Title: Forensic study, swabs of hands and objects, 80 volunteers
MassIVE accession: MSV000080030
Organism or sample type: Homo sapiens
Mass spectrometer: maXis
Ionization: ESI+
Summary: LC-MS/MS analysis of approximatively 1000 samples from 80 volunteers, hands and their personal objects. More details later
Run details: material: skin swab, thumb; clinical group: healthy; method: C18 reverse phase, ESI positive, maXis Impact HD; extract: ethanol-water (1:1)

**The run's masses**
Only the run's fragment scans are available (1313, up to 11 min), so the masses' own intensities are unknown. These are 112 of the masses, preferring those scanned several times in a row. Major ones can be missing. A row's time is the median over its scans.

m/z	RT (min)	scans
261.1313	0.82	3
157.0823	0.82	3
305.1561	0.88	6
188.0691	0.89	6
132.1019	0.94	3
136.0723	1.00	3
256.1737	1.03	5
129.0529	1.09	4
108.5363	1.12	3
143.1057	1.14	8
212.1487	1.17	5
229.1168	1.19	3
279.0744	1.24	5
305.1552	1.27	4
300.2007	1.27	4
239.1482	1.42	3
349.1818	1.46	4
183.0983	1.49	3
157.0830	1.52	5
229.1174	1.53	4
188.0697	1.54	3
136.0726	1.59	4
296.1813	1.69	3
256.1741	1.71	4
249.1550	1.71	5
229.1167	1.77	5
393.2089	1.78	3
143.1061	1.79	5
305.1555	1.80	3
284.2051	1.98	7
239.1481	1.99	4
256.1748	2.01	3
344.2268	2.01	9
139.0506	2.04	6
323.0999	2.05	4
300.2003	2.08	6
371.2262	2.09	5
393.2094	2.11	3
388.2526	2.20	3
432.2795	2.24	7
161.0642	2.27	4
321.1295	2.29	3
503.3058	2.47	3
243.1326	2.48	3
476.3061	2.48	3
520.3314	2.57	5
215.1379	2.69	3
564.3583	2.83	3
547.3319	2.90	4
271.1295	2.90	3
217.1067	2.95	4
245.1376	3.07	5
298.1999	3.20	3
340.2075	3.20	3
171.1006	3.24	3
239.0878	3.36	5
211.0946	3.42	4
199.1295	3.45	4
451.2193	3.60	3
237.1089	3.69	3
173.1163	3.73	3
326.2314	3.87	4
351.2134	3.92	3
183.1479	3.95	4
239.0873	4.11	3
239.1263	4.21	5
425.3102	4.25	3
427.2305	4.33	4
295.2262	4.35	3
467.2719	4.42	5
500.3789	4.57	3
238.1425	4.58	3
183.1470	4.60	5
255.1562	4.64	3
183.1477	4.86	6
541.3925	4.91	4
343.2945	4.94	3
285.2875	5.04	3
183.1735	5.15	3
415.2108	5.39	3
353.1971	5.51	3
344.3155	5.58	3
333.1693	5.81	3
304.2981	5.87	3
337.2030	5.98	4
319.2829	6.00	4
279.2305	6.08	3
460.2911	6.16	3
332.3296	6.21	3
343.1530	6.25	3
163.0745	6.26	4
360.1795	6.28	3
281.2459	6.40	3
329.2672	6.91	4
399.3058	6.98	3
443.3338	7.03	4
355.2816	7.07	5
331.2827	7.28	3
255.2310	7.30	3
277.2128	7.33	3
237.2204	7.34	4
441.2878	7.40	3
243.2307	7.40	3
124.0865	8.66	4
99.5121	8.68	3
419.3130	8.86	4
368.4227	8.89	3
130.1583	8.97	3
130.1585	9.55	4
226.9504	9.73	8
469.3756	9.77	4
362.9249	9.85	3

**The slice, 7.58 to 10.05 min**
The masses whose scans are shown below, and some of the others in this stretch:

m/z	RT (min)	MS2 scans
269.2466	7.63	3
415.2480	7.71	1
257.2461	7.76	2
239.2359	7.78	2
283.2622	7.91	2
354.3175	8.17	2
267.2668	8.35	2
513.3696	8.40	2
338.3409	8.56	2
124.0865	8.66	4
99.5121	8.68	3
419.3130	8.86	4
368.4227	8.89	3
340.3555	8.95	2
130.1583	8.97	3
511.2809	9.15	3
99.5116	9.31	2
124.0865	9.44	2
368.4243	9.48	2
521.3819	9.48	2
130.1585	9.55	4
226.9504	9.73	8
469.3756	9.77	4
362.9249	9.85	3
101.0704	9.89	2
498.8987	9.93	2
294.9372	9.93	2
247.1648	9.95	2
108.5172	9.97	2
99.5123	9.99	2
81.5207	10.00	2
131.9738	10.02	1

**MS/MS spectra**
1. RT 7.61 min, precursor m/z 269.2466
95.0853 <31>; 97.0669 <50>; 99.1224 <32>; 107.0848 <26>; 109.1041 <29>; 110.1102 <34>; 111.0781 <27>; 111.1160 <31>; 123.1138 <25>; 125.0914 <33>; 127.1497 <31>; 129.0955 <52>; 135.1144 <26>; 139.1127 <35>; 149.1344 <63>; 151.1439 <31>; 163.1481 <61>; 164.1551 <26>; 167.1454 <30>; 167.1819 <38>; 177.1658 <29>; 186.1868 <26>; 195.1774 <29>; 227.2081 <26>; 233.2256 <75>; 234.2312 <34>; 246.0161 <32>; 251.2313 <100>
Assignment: Ion formula C17H33O2+; adduct and structure open. Some main peaks are unassigned, so the spectrum may be mixed.

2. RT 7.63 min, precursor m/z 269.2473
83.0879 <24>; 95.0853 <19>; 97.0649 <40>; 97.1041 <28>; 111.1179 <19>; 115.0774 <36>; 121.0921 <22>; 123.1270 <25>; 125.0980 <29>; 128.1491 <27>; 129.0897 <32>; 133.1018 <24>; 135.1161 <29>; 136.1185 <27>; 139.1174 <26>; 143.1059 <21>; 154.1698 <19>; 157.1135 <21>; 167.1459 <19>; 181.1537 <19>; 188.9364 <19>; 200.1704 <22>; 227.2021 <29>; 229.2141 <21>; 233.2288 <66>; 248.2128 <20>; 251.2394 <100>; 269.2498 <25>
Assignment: Tentative composition C17H33O2+. Some main peaks are unassigned, so the spectrum may be mixed.

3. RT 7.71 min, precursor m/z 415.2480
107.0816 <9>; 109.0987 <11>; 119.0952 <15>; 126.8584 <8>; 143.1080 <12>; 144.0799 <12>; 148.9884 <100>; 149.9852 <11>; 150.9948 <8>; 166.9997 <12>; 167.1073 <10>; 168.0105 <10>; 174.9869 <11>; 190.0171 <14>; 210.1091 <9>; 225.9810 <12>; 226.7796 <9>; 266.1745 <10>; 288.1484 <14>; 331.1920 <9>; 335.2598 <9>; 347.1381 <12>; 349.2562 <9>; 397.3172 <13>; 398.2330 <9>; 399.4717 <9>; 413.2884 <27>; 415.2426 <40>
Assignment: By mass alone: 167.1073 C10H15O2+, 144.0799 C10H10N+. No confident formula. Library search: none.

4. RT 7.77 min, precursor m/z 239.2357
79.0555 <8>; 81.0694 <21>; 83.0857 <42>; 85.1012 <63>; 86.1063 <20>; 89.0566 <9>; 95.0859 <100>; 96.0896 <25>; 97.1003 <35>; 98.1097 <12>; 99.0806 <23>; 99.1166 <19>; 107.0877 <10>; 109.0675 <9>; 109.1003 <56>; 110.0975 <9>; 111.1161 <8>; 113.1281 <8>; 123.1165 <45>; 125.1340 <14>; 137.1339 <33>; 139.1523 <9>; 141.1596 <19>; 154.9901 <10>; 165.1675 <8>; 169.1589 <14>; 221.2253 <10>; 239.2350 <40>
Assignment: Ion formula C16H31O+; adduct and structure open. Confidence 1.00.
Assigned peaks: 239.2350 precursor | 221.2253 C16H29+ (loss of H2O) | 169.1589 C11H21O+ (loss of C5H10) | 123.1165 C9H15+ | 111.1161 C8H15+ | 109.1003 C8H13+ | 99.1166 C7H15+ | 99.0806 C6H11O+ | 97.1003 C7H13+ | 95.0859 C7H11+ | 85.1012 C6H13+ | 83.0857 C6H11+ | 81.0694 C6H9+

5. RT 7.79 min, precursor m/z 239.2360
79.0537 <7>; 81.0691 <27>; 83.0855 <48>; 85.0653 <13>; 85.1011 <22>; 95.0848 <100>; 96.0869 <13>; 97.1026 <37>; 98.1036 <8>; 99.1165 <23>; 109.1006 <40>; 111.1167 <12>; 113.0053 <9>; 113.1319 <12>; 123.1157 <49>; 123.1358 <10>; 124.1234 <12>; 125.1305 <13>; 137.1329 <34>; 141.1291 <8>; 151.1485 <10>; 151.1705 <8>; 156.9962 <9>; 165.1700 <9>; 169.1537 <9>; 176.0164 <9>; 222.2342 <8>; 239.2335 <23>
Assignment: Ion formula C16H31O+; adduct and structure open. Confidence 1.00.
Assigned peaks: 239.2335 precursor | 151.1485 C11H19+ (loss of C5H12O) | 137.1329 C10H17+ | 123.1157 C9H15+ | 113.1319 C8H17+ | 111.1167 C8H15+ | 109.1006 C8H13+ | 99.1165 C7H15+ | 95.0848 C7H11+ | 85.1011 C6H13+ | 85.0653 C5H9O+ | 83.0855 C6H11+ | 81.0691 C6H9+ | 79.0537 C6H7+

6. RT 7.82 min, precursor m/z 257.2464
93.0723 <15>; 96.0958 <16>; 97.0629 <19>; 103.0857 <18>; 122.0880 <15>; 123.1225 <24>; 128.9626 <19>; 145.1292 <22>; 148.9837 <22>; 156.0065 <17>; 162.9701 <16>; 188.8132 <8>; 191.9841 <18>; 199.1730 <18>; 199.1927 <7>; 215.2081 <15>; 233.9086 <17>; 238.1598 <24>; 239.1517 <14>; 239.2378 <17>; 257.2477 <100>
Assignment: Tentative composition C16H33O2+. Some main peaks are unassigned, so the spectrum may be mixed.

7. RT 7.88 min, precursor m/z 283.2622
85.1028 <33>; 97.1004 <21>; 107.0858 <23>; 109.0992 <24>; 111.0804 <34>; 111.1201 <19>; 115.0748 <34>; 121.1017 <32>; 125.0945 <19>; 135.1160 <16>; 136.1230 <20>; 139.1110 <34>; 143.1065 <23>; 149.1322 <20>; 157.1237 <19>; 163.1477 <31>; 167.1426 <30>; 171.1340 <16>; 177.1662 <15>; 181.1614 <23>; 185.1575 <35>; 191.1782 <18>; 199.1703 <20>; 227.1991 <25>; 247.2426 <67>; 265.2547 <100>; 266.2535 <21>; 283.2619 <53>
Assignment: Ion formula C18H35O2+; adduct and structure open.

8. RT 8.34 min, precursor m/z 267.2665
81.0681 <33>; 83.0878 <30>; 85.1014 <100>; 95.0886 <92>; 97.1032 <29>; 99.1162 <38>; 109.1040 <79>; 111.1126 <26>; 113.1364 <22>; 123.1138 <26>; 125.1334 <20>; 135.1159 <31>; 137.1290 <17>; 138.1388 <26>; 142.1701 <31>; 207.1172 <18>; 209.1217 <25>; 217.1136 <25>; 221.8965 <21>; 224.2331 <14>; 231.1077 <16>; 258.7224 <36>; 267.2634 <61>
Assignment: By mass alone: 99.1162 C7H15+, 85.1014 C6H13+. No confident formula. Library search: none.

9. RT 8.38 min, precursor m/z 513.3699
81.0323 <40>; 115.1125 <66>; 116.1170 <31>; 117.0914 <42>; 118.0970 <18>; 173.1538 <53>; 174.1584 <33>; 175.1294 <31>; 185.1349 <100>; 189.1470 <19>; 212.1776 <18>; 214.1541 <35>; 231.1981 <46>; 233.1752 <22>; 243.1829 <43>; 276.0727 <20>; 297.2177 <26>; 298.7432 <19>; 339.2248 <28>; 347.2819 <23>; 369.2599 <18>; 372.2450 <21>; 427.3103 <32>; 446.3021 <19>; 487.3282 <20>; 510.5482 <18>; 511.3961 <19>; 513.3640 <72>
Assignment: By mass alone: 174.1584 C8H20N3O+, 173.1538 C10H21O2+, 117.0914 C6H13O2+, 115.1125 C7H15O+. No confident formula. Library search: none.

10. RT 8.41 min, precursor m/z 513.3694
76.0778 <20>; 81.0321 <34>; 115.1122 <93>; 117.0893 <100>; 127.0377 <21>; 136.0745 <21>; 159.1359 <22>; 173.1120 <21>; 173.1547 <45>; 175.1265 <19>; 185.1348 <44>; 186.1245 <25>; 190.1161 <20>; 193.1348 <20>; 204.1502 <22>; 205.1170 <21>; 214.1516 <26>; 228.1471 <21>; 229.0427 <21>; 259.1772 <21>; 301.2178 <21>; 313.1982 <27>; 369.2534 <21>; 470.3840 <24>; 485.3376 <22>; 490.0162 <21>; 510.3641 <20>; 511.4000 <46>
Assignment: Precursor loses C2H4 to 485.3376. By mass alone: 115.1122 C7H15O+. No confident formula. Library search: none.

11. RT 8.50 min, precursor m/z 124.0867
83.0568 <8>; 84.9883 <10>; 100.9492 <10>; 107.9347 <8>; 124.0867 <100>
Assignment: Tentative composition C6H10N3+.

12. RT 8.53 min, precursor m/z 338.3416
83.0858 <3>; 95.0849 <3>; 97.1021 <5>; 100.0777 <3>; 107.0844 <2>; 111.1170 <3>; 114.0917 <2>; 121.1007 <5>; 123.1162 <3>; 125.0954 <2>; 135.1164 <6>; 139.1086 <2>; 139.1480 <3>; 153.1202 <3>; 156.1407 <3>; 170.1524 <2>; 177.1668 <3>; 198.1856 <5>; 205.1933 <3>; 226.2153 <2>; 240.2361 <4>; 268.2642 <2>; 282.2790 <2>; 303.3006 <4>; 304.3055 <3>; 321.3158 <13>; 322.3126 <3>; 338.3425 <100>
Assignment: Probably FA 22:1 amide, C22H43NO, as [M+H]+. Confidence 0.90.
Assigned peaks: 338.3425 precursor | 321.3158 C22H41O+ (loss of NH3) | 282.2790 C18H36NO+ (loss of C4H8) | 268.2642 C17H34NO+ (loss of C5H10) | 226.2153 C14H28NO+ | 198.1856 C12H24NO+ | 170.1524 C10H20NO+ | 139.1480 C10H19+ | 135.1164 C10H15+ | 125.0954 C8H13O+ | 123.1162 C9H15+ | 121.1007 C9H13+ | 114.0917 C6H12NO+ | 111.1170 C8H15+ | 107.0844 C8H11+ | 95.0849 C7H11+ | 83.0858 C6H11+

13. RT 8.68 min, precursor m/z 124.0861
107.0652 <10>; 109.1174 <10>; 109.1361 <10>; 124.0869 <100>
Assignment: Tentative composition C6H10N3+. This scan alone may not settle the call.

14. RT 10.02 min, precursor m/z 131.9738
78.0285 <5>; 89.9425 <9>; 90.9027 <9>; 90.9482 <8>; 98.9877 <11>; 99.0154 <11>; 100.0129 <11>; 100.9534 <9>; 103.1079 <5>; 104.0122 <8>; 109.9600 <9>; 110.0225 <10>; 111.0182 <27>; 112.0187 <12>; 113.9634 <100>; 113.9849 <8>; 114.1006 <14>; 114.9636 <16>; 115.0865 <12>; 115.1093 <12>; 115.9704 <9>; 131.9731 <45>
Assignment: Precursor loses H2O to 113.9634. No confident formula. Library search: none.

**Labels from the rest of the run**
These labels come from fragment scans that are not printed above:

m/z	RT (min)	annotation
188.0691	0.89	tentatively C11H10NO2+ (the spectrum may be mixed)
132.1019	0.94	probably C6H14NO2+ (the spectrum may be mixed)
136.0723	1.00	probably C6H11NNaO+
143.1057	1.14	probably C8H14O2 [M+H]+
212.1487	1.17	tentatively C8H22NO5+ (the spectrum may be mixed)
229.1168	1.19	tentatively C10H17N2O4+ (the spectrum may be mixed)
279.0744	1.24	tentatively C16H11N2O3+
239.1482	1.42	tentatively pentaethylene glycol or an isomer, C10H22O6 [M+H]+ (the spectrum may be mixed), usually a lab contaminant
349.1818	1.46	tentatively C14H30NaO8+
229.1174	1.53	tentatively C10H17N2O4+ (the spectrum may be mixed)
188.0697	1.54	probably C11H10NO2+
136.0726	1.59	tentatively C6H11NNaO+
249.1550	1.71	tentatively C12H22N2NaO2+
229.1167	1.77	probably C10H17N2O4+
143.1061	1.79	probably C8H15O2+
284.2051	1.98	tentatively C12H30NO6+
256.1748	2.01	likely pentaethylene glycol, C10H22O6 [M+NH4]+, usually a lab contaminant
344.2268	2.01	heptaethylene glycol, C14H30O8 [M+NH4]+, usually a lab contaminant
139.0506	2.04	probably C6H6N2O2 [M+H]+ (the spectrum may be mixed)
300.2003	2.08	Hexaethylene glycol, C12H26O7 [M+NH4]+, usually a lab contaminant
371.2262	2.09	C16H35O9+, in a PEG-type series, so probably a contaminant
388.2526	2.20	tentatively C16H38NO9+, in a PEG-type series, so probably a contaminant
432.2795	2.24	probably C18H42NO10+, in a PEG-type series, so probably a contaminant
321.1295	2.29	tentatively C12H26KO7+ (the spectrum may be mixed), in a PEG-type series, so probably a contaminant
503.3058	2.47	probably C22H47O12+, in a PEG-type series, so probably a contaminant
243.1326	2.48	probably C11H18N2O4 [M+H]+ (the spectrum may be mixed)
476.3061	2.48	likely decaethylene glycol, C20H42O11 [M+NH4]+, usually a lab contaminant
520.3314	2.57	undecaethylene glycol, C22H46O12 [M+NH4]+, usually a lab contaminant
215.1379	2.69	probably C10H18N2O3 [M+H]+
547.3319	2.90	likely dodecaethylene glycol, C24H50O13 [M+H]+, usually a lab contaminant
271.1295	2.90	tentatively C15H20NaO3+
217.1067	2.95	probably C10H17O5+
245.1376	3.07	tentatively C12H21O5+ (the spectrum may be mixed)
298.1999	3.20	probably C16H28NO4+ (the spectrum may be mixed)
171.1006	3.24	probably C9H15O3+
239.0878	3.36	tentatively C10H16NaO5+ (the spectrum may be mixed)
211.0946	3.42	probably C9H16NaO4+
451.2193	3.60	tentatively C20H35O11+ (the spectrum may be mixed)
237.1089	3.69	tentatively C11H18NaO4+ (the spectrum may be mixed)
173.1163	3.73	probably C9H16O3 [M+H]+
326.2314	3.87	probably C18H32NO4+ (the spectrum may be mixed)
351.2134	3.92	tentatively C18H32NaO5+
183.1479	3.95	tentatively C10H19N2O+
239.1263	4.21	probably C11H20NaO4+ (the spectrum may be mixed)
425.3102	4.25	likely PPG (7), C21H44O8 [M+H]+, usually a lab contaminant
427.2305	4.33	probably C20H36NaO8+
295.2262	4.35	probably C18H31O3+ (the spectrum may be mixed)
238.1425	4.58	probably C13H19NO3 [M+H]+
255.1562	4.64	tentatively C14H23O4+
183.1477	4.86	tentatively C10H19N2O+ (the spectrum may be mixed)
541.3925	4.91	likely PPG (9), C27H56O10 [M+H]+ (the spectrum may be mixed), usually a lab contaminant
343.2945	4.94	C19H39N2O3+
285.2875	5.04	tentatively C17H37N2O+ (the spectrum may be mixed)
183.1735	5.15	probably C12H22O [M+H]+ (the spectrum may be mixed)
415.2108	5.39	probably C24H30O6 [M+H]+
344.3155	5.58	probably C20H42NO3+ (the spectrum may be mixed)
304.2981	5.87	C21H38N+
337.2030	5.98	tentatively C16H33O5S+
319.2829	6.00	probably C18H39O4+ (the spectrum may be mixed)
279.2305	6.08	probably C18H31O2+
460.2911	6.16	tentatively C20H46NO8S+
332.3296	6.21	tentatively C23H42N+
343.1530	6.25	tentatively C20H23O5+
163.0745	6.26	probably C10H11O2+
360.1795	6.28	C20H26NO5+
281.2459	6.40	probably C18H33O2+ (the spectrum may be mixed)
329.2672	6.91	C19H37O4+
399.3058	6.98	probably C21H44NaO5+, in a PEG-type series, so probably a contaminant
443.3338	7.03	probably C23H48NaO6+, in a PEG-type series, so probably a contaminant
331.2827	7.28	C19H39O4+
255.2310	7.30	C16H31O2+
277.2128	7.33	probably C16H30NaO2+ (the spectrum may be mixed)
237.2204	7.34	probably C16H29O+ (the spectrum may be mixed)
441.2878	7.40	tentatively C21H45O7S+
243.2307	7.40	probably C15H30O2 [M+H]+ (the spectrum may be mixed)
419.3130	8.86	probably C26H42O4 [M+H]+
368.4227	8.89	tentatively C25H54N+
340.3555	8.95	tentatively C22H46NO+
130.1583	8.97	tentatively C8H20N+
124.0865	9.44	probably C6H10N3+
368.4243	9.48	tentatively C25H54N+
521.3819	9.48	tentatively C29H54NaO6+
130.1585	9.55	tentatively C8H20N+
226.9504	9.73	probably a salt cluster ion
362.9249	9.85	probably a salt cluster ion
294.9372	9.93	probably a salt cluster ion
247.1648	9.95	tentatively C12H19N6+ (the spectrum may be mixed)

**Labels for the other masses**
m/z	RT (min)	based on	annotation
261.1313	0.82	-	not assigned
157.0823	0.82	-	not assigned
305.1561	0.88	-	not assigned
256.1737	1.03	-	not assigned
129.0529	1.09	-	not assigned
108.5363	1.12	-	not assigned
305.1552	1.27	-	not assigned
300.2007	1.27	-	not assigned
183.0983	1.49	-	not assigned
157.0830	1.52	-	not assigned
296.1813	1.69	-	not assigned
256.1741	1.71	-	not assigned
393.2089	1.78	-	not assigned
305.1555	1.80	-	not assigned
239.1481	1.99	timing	probably [M+H]+ of the molecule that gives 256.1748 (likely pentaethylene glycol), usually a lab contaminant
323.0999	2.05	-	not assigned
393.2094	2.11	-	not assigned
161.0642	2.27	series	likely a PEG-type polymer or detergent, one of a series 44.026 Da apart in neutral mass
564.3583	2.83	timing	probably [M+NH4]+ of the molecule that gives 547.3319 (likely dodecaethylene glycol), usually a lab contaminant
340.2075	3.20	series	likely a PEG-type polymer or detergent, one of a series 44.026 Da apart in neutral mass
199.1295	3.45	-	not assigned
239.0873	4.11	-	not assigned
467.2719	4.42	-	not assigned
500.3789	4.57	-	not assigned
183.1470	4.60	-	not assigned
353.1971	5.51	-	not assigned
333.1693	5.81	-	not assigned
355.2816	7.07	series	likely a PEG-type polymer or detergent, one of a series 44.026 Da apart in neutral mass
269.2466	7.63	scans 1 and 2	probably C17H33O2+ (the spectrum may be mixed)
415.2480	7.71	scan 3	not assigned
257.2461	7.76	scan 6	tentatively C16H33O2+ (the spectrum may be mixed)
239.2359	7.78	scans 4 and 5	C16H31O+
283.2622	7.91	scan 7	probably C18H35O2+
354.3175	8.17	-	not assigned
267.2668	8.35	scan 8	not assigned
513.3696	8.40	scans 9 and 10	not assigned
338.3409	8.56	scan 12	likely FA 22:1 amide, C22H43NO [M+H]+, usually a lab contaminant
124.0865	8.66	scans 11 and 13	tentatively C6H10N3+
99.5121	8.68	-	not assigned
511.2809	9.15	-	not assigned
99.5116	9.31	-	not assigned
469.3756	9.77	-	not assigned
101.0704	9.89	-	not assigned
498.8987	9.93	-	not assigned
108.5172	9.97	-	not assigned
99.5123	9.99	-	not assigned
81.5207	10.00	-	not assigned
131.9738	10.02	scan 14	not assigned

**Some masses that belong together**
- At 2.01 min, 2 masses probably come from one molecule, likely pentaethylene glycol (C10H22O6), usually a lab contaminant: 256.1748 [M+NH4]+ and 239.1481 [M+H]+.
- At 2.90 min, 2 masses probably come from one molecule, likely dodecaethylene glycol (C24H50O13), usually a lab contaminant: 547.3319 [M+H]+ and 564.3583 [M+NH4]+.